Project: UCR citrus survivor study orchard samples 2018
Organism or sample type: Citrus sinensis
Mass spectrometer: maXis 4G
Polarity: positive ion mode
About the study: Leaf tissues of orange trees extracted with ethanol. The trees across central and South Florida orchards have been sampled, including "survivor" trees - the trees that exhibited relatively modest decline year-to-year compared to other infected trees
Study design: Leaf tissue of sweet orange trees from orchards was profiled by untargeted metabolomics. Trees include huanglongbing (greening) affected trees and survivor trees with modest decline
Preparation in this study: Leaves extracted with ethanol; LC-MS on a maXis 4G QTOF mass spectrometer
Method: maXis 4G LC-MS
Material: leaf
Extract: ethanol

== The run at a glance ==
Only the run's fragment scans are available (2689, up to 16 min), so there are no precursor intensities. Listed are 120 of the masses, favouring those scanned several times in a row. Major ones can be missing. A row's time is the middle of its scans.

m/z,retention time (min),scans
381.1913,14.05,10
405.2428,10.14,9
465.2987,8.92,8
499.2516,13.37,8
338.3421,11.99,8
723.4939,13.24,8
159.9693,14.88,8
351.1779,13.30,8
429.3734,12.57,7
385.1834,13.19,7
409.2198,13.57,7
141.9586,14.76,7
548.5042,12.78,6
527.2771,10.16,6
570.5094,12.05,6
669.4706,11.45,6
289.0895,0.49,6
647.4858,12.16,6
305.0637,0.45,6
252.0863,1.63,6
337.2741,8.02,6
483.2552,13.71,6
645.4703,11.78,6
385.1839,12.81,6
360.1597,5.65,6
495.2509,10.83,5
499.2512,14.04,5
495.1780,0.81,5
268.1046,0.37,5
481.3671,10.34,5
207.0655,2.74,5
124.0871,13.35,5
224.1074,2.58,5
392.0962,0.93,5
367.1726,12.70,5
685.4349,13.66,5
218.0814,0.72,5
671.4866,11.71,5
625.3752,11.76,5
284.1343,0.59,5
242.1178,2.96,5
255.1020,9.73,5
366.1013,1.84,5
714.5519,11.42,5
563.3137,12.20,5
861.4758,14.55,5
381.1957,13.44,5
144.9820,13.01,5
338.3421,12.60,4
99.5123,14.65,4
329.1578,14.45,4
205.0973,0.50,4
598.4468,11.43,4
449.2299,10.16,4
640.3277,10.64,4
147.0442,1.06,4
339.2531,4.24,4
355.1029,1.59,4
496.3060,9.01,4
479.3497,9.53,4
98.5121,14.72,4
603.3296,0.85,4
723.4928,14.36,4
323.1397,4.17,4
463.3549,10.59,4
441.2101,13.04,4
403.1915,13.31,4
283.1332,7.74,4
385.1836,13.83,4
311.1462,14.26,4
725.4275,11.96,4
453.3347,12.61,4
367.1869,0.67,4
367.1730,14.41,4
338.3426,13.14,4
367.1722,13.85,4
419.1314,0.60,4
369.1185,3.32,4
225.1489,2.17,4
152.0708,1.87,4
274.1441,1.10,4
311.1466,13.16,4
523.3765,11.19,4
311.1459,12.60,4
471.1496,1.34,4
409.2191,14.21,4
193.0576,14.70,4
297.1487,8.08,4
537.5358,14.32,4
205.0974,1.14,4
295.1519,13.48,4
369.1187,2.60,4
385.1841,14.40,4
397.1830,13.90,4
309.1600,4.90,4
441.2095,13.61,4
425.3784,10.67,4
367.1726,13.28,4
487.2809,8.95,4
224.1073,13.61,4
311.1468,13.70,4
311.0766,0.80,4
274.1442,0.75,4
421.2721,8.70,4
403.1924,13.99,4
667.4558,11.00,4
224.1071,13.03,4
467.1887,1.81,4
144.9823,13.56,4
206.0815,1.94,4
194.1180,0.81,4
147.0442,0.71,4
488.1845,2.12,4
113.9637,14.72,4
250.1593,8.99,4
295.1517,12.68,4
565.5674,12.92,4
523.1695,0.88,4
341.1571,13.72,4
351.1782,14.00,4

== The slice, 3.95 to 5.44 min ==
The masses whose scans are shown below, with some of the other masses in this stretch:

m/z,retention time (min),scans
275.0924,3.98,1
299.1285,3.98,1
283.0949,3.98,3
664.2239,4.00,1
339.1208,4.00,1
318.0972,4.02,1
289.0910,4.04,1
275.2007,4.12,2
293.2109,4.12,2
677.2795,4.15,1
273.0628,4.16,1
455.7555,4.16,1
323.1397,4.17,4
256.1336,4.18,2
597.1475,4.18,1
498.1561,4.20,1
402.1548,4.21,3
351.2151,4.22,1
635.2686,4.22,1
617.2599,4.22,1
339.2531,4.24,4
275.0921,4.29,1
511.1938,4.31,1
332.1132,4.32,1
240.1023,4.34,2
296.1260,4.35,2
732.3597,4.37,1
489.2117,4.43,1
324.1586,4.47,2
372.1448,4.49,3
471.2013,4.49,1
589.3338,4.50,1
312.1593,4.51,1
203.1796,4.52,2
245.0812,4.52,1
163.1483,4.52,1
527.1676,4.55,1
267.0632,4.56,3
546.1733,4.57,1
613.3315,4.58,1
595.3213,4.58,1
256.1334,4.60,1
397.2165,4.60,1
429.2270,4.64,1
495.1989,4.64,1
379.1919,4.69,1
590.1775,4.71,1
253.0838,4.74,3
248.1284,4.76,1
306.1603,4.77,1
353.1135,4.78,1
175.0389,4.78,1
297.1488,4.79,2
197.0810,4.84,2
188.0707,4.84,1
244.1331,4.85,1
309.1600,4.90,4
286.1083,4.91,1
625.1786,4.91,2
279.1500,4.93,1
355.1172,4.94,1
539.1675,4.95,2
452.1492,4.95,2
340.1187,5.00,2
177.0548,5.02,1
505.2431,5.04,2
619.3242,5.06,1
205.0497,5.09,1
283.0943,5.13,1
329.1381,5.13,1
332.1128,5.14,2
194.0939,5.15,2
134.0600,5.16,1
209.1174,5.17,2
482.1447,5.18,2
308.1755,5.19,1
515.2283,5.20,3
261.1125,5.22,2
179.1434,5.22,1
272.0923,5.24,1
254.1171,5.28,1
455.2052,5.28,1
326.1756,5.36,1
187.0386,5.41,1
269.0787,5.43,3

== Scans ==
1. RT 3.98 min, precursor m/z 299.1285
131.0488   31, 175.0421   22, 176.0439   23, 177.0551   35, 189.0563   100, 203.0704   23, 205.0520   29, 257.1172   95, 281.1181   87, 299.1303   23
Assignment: Tentative composition C18H19O4+. A better scan would help confirm this.
Peak formulas, by exact mass: m/z 299.1303 C18H19O4+ precursor | m/z 281.1181 C18H17O3+ | m/z 257.1172 C16H17O3+ | m/z 203.0704 C12H11O3+ | m/z 177.0551 C10H9O3+ | m/z 131.0488 C9H7O+

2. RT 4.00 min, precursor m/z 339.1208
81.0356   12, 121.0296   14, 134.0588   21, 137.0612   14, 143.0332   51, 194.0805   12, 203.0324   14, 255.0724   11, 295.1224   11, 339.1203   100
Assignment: Tentative composition C18H20NaO5+. A better scan would help confirm this.

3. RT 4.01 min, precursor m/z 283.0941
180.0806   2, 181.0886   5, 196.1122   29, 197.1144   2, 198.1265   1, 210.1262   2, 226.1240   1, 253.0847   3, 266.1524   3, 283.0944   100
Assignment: Composition C15H16NaO4+; not identified further. This ion alone may not settle the call.

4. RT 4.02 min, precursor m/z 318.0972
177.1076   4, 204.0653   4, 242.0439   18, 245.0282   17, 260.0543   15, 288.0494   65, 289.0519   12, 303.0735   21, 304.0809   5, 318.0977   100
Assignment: C16H16NO6+; most likely C16H15NO6 as [M+H]+. No structure assigned. A better scan would help confirm this.
Structure candidates for C16H15NO6 [M+H]+, most likely first: buxifoliadine-H, COc1c(O)ccc2c(=O)c3c(O)cc(O)c(OC)c3n(C)c12, p=0.19 | 1,3,5-trihydroxy-2,4-dimethoxy-10-methylacridin-9-one, COc1c(O)c(OC)c2c(c1O)c(=O)c1cccc(O)c1n2C, p=0.03 | something else, p=0.78
Peak formulas, by exact mass: m/z 318.0977 C16H16NO6+ precursor | m/z 304.0809 C15H14NO6+ | m/z 303.0735 C15H13NO6+• | m/z 288.0494 C14H10NO6+ | m/z 204.0653 C11H10NO3+

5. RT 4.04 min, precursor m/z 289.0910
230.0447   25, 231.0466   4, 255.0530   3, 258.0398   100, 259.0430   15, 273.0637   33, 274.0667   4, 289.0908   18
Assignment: Tentative composition C15H14NO5+. The selected precursor is its M+1 isotope peak.

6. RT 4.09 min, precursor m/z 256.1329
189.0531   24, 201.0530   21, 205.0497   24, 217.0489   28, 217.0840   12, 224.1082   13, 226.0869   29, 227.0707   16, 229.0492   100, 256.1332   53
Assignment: Reads as calcium adduct ion (CaC10H22N3O2+).

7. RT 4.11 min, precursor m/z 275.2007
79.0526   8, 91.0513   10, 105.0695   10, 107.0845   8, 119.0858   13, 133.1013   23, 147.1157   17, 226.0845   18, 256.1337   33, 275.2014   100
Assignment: Composition C18H27O2+; not identified further.

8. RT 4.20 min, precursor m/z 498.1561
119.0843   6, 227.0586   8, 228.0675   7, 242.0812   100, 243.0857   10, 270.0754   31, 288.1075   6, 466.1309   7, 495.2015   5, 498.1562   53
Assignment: Candidate ion formulas, none certain: C24H29NNaO7S+, score 0.18.

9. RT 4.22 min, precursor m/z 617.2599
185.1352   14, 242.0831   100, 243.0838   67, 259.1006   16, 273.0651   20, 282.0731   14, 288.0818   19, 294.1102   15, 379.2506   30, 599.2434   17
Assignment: Not annotated.

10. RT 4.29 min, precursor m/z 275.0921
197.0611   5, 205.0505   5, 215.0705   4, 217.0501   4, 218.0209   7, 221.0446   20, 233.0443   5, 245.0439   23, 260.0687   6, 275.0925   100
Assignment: C15H15O5+; most likely C15H14O5 as [M+H]+. No structure assigned. Likely class: Coumarins and derivatives.
Peak formulas, by exact mass: m/z 275.0925 C15H15O5+ precursor | m/z 260.0687 C14H12O5+• | m/z 245.0439 C13H9O5+ | m/z 233.0443 C12H9O5+ | m/z 221.0446 C11H9O5+ | m/z 218.0209 C11H6O5+• | m/z 217.0501 C12H9O4+ | m/z 215.0705 C13H11O3+ | m/z 205.0505 C11H9O4+

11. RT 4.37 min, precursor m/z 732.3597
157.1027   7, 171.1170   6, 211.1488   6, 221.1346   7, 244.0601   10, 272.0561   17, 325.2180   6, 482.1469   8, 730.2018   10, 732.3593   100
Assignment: Low-mass fragments fit 171.1170 C13H15+.

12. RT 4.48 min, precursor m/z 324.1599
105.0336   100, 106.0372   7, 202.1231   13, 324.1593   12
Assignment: Tentative composition C20H22NO3+.
Peak formulas, by exact mass: m/z 324.1593 C20H22NO3+ precursor | m/z 202.1231 C13H16NO+ | m/z 105.0336 C7H5O+

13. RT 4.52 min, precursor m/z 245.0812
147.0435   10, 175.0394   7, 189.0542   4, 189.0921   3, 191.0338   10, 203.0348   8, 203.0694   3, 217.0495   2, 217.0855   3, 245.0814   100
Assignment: C14H13O4+; most likely C14H12O4 as [M+H]+. No structure assigned. Likely class: Coumarins and derivatives.
Peak formulas, by exact mass: m/z 245.0814 C14H13O4+ precursor | m/z 217.0855 C13H13O3+ | m/z 217.0495 C12H9O4+ | m/z 203.0348 C11H7O4+ | m/z 191.0338 C10H7O4+ | m/z 189.0921 C12H13O2+ | m/z 189.0542 C11H9O3+ | m/z 175.0394 C10H7O3+ | m/z 147.0435 C9H7O2+

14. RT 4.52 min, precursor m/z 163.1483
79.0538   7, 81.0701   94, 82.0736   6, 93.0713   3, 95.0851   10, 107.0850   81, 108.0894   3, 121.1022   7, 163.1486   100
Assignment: Composition C12H19+; not identified further.
Peak formulas, by exact mass: m/z 163.1486 C12H19+ precursor | m/z 121.1022 C9H13+ | m/z 107.0850 C8H11+ | m/z 95.0851 C7H11+ | m/z 81.0701 C6H9+ | m/z 79.0538 C6H7+

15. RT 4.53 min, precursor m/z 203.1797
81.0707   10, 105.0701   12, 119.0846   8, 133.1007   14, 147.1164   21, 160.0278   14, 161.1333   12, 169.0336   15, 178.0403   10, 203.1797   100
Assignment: Composition C15H23+; not identified further.
Peak formulas, by exact mass: m/z 203.1797 C15H23+ precursor | m/z 161.1333 C12H17+ | m/z 147.1164 C11H15+ | m/z 133.1007 C10H13+ | m/z 105.0701 C8H9+ | m/z 81.0707 C6H9+

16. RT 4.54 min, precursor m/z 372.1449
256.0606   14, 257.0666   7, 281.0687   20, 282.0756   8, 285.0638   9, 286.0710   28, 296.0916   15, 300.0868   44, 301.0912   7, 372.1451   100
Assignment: C20H22NO6+; most likely C20H21NO6 as [M+H]+. No structure assigned. Likely class: Quinolines and derivatives.
Peak formulas, by exact mass: m/z 372.1451 C20H22NO6+ precursor | m/z 300.0868 C16H14NO5+ | m/z 296.0916 C17H14NO4+ | m/z 286.0710 C15H12NO5+ | m/z 285.0638 C15H11NO5+• | m/z 282.0756 C16H12NO4+ | m/z 281.0687 C16H11NO4+• | m/z 256.0606 C14H10NO4+

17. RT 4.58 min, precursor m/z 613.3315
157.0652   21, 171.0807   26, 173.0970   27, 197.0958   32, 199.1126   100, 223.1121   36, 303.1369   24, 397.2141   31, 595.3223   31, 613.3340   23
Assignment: Mass differences fit H2O to 595.3223.

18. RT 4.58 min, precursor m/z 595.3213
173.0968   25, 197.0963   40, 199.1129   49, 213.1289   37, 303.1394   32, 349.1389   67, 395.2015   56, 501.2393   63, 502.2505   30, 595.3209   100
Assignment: No confident match or formula.

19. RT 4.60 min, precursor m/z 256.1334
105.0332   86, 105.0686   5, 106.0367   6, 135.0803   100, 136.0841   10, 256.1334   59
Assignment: Composition C16H18NO2+; not identified further. Likely class: Benzene and substituted derivatives.
Peak formulas, by exact mass: m/z 256.1334 C16H18NO2+ precursor | m/z 135.0803 C9H11O+ | m/z 105.0332 C7H5O+

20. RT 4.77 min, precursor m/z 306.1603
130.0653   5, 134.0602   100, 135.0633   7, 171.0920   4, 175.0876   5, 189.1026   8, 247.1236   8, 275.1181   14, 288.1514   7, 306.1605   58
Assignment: C19H20N3O+; most likely C19H19N3O as [M+H]+. No structure assigned.
Peak formulas, by exact mass: m/z 306.1605 C19H20N3O+ precursor | m/z 275.1181 C18H15N2O+ | m/z 247.1236 C17H15N2+ | m/z 189.1026 C11H13N2O+ | m/z 175.0876 C10H11N2O+ | m/z 171.0920 C11H11N2+ | m/z 134.0602 C8H8NO+ | m/z 130.0653 C9H8N+

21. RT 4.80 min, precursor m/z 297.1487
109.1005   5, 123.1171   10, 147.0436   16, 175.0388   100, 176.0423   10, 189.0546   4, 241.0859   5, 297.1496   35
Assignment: Composition C19H21O3+; not identified further.
Peak formulas, by exact mass: m/z 297.1496 C19H21O3+ precursor | m/z 241.0859 C15H13O3+ | m/z 175.0388 C10H7O3+ | m/z 147.0436 C9H7O2+ | m/z 123.1171 C9H15+ | m/z 109.1005 C8H13+

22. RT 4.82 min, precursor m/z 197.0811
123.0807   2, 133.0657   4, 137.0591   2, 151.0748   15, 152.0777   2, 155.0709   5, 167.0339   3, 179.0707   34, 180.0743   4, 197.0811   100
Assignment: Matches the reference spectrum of Xanthoxylin. Formula C10H12O4, ion [M+H]+, structure O(C)c1cc(O)c(C(C)=O)c(OC)c1. Compound class: Organic oxygen compounds > Organooxygen compounds.
Peak formulas, by exact mass: m/z 197.0811 C10H13O4+ precursor | m/z 179.0707 C10H11O3+ | m/z 155.0709 C8H11O3+ | m/z 151.0748 C9H11O2+ | m/z 137.0591 C8H9O2+ | m/z 133.0657 C9H9O+ | m/z 123.0807 C8H11O+

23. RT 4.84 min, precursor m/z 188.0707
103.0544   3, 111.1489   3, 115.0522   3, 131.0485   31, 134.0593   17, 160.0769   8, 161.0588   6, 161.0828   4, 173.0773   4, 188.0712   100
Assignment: Composition C11H10NO2+; not identified further.
Peak formulas, by exact mass: m/z 188.0712 C11H10NO2+ precursor | m/z 134.0593 C8H8NO+ | m/z 131.0485 C9H7O+ | m/z 103.0544 C8H7+

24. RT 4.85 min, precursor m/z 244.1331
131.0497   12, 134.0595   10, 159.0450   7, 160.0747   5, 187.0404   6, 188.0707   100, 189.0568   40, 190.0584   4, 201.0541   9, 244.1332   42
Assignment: C15H18NO2+; most likely C15H17NO2 as [M+H]+. No structure assigned. Likely class: Quinolines and derivatives.
Peak formulas, by exact mass: m/z 244.1332 C15H18NO2+ precursor | m/z 188.0707 C11H10NO2+ | m/z 159.0450 C10H7O2+ | m/z 134.0595 C8H8NO+ | m/z 131.0497 C9H7O+

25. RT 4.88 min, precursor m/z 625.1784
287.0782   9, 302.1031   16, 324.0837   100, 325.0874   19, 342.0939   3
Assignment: Composition C32H30N2NaO10+; not identified further. Likely class: Quinolines and derivatives.
Peak formulas, by exact mass: m/z 324.0837 C16H15NNaO5+ | m/z 302.1031 C16H16NO5+ | m/z 287.0782 C16H12N2NaO2+

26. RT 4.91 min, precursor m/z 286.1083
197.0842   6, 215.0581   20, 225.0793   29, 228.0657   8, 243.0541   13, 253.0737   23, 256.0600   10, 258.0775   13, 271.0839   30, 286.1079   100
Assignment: C16H16NO4+; most likely C16H15NO4 as [M+H]+. No structure assigned.
Structure candidates for C16H15NO4 [M+H]+, most likely first: Arborinine, COc1cc2c(c(O)c1OC)c(=O)c1ccccc1n2C, p=0.12 | 2-hydroxy-1,3-dimethoxy-10-methylacridin-9-one, COc1cc2c(c(OC)c1O)c(=O)c1ccccc1n2C, p=0.03 | something else, p=0.85
Peak formulas, by exact mass: m/z 286.1079 C16H16NO4+ precursor | m/z 271.0839 C15H13NO4+• | m/z 258.0775 C14H12NO4+ | m/z 256.0600 C14H10NO4+ | m/z 253.0737 C15H11NO3+• | m/z 228.0657 C13H10NO3+ | m/z 225.0793 C14H11NO2+• | m/z 215.0581 C12H9NO3+• | m/z 197.0842 C13H11NO+•

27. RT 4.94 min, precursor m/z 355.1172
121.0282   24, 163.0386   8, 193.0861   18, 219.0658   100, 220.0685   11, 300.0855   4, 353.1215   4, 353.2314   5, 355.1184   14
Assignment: C20H19O6+; most likely C20H18O6 as [M+H]+. No structure assigned.
Peak formulas, by exact mass: m/z 355.1184 C20H19O6+ precursor | m/z 219.0658 C12H11O4+ | m/z 193.0861 C11H13O3+ | m/z 163.0386 C9H7O3+ | m/z 121.0282 C7H5O2+

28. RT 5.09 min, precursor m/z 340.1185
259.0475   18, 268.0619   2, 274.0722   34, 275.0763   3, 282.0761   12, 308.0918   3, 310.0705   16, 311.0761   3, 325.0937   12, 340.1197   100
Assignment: C19H18NO5+; most likely C19H17NO5 as [M+H]+. No structure assigned.
Peak formulas, by exact mass: m/z 340.1197 C19H18NO5+ precursor | m/z 325.0937 C18H15NO5+• | m/z 310.0705 C17H12NO5+ | m/z 308.0918 C18H14NO4+ | m/z 282.0761 C16H12NO4+ | m/z 274.0722 C14H12NO5+ | m/z 268.0619 C15H10NO4+ | m/z 259.0475 C13H9NO5+•

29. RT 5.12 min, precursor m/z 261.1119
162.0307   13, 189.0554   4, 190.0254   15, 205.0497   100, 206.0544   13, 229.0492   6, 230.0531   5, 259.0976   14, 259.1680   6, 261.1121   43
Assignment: C15H17O4+; most likely C15H16O4 as [M+H]+. No structure assigned.
Peak formulas, by exact mass: m/z 261.1121 C15H17O4+ precursor | m/z 205.0497 C11H9O4+ | m/z 190.0254 C10H6O4+• | m/z 162.0307 C9H6O3+•

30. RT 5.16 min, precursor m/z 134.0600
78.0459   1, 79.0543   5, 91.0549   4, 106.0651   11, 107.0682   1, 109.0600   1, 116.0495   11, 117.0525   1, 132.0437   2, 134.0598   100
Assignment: Composition C8H8NO+; not identified further. Possibly formed in the source.
Peak formulas, by exact mass: m/z 134.0598 C8H8NO+ precursor | m/z 116.0495 C8H6N+ | m/z 106.0651 C7H8N+ | m/z 91.0549 C7H7+ | m/z 79.0543 C6H7+

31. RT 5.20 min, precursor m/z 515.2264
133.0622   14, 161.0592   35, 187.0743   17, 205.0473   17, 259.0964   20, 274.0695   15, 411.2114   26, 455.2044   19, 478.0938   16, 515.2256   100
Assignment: Tentative composition C26H36NaO9+.
Peak formulas, by exact mass: m/z 515.2256 C26H36NaO9+ precursor | m/z 455.2044 C24H32NaO7+ | m/z 274.0695 C11H14O8+• | m/z 259.0964 C15H15O4+ | m/z 205.0473 C9H10NaO4+ | m/z 161.0592 C10H9O2+ | m/z 133.0622 C7H10NaO+

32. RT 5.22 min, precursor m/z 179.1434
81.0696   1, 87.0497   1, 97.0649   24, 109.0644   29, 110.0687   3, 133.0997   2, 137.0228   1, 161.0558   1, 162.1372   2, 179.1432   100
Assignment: Composition C12H19O+; not identified further. This ion alone may not settle the call.
Peak formulas, by exact mass: m/z 179.1432 C12H19O+ precursor | m/z 109.0644 C7H9O+ | m/z 97.0649 C6H9O+ | m/z 81.0696 C6H9+

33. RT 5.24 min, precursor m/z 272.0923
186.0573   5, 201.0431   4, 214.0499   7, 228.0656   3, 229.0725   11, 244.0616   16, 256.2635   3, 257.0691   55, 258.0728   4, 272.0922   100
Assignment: C15H14NO4+; most likely C15H13NO4 as [M+H]+. No structure assigned.
Structure candidates for C15H13NO4 [M+H]+, most likely first: 6,8-dimethoxy-3-methyl-9H-carbazole-1,4-dione, COc1cc(OC)c2[nH]c3c(c2c1)C(=O)C(C)=CC3=O, p=0.09 | 5,7-dimethoxy-3-methyl-9H-carbazole-1,4-dione, COc1cc(OC)c2c3c([nH]c2c1)C(=O)C=C(C)C3=O, p=0.07 | 3,6-dimethoxy-2-methyl-9H-carbazole-1,4-dione, COC1=C(C)C(=O)c2[nH]c3ccc(OC)cc3c2C1=O, p=0.04 | 8-hydroxy-3,7-dimethoxy-4-methylindeno[1,2-b]pyridin-5-one, COc1cc2c(cc1O)-c1ncc(OC)c(C)c1C2=O, p=0.03 | something else, p=0.77
Peak formulas, by exact mass: m/z 272.0922 C15H14NO4+ precursor | m/z 257.0691 C14H11NO4+• | m/z 244.0616 C13H10NO4+ | m/z 229.0725 C13H11NO3+• | m/z 228.0656 C13H10NO3+ | m/z 214.0499 C12H8NO3+

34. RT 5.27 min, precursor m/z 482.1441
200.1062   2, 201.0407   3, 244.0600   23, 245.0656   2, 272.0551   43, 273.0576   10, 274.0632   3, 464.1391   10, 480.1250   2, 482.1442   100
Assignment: C25H24NO9+; most likely C25H23NO9 as [M+H]+. No structure assigned.
Peak formulas, by exact mass: m/z 482.1442 C25H24NO9+ precursor | m/z 272.0551 C14H10NO5+ | m/z 244.0600 C13H10NO4+ | m/z 200.1062 C13H14NO+

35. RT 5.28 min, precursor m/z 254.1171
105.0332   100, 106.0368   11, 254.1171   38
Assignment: Composition C16H16NO2+; not identified further.
Peak formulas, by exact mass: m/z 254.1171 C16H16NO2+ precursor | m/z 105.0332 C7H5O+

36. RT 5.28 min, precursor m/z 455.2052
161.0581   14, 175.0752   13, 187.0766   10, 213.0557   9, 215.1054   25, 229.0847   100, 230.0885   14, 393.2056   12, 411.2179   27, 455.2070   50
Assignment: Tentative composition C24H32NaO7+.
Peak formulas, by exact mass: m/z 455.2070 C24H32NaO7+ precursor | m/z 393.2056 C23H30NaO4+ | m/z 229.0847 C12H14NaO3+ | m/z 215.1054 C12H16NaO2+ | m/z 213.0557 C13H9O3+ | m/z 175.0752 C11H11O2+ | m/z 161.0581 C8H10NaO2+

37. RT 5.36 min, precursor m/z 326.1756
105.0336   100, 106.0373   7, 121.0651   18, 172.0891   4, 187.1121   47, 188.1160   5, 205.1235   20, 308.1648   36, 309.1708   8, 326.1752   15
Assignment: C20H24NO3+; most likely C20H23NO3 as [M+H]+. No structure assigned.
Peak formulas, by exact mass: m/z 326.1752 C20H24NO3+ precursor | m/z 308.1648 C20H22NO2+ | m/z 205.1235 C13H17O2+ | m/z 187.1121 C13H15O+ | m/z 121.0651 C8H9O+ | m/z 105.0336 C7H5O+

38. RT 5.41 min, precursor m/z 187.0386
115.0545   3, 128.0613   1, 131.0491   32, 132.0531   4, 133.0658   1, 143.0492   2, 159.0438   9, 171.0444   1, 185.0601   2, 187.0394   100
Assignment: Composition C11H7O3+; not identified further. Likely class: Coumarins and derivatives.
Peak formulas, by exact mass: m/z 187.0394 C11H7O3+ precursor | m/z 159.0438 C10H7O2+ | m/z 143.0492 C10H7O+ | m/z 131.0491 C9H7O+ | m/z 115.0545 C9H7+

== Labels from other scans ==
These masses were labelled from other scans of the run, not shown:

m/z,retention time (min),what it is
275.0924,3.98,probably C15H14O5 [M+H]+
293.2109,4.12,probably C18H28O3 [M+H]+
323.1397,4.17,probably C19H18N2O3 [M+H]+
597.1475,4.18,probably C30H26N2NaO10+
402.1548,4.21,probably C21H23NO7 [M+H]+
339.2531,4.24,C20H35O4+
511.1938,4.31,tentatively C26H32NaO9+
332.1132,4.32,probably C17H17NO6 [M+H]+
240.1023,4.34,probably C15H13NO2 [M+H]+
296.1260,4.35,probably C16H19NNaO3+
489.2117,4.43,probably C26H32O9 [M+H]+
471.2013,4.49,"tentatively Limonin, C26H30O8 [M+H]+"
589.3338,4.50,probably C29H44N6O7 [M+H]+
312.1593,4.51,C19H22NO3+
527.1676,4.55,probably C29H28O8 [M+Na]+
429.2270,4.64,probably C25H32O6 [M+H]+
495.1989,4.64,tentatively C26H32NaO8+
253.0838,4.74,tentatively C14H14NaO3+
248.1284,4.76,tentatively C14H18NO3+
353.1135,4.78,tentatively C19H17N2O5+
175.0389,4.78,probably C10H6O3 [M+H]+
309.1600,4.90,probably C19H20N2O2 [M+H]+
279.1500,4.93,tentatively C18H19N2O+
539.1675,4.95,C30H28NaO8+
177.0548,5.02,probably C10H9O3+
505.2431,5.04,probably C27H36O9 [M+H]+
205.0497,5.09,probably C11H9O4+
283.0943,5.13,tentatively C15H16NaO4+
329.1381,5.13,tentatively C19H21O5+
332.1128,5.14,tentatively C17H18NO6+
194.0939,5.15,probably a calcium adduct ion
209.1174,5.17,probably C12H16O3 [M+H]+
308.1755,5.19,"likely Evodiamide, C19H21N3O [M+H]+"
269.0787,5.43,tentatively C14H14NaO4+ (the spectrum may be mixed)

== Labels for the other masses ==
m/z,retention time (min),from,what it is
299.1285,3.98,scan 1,tentatively C18H19O4+
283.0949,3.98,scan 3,probably C15H16NaO4+
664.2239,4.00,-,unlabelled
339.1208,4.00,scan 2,tentatively C18H20NaO5+
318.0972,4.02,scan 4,probably C16H15NO6 [M+H]+
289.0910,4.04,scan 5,perhaps an isotope peak of C15H14NO5+
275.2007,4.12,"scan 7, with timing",probably [M+H-H2O]+ of the molecule that gives 293.2109 (C18H28O3)
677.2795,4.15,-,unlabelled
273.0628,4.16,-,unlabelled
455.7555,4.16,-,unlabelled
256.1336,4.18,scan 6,probably a calcium adduct ion
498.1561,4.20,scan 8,unlabelled
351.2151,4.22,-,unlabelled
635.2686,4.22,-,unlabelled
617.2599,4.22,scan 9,unlabelled
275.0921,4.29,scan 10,probably C15H14O5 [M+H]+
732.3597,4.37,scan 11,unlabelled
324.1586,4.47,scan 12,tentatively C20H22NO3+
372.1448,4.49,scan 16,probably C20H21NO6 [M+H]+
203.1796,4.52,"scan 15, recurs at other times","C15H23+ (perhaps background, or a peak's tail)"
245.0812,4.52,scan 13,probably C14H12O4 [M+H]+
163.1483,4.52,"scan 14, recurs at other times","C12H19+ (perhaps background, or a peak's tail)"
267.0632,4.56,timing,probably [M+Na]+ of the molecule that gives 245.0812 (C14H12O4)
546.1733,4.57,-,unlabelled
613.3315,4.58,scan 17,unlabelled
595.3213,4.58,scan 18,unlabelled
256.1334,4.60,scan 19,C16H18NO2+
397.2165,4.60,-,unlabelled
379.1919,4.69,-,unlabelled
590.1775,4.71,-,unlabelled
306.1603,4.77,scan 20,probably C19H19N3O [M+H]+
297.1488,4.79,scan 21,C19H21O3+
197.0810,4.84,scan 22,"putatively Xanthoxylin, C10H12O4 [M+H]+"
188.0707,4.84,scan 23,C11H10NO2+
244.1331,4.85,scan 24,probably C15H17NO2 [M+H]+
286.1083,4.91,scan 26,probably C16H15NO4 [M+H]+
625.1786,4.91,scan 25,C32H30N2NaO10+
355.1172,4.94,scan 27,probably C20H18O6 [M+H]+
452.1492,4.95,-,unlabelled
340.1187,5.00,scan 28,probably C19H17NO5 [M+H]+
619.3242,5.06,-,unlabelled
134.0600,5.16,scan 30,C8H8NO+
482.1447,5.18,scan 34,probably C25H23NO9 [M+H]+
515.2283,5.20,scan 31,tentatively C26H36NaO9+
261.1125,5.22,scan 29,probably C15H16O4 [M+H]+
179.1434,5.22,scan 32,probably C12H19O+
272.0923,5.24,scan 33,probably C15H13NO4 [M+H]+
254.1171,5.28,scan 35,C16H16NO2+
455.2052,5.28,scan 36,tentatively C24H32NaO7+
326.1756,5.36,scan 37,probably C20H23NO3 [M+H]+
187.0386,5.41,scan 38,C11H7O3+

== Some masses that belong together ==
- At 4.12 min, 2 masses probably come from one molecule, C18H28O3: 293.2109 [M+H]+ and 275.2007 [M+H-H2O]+.
- At 4.52 min, 2 masses probably come from one molecule, C14H12O4: 245.0812 [M+H]+ and 267.0632 [M+Na]+.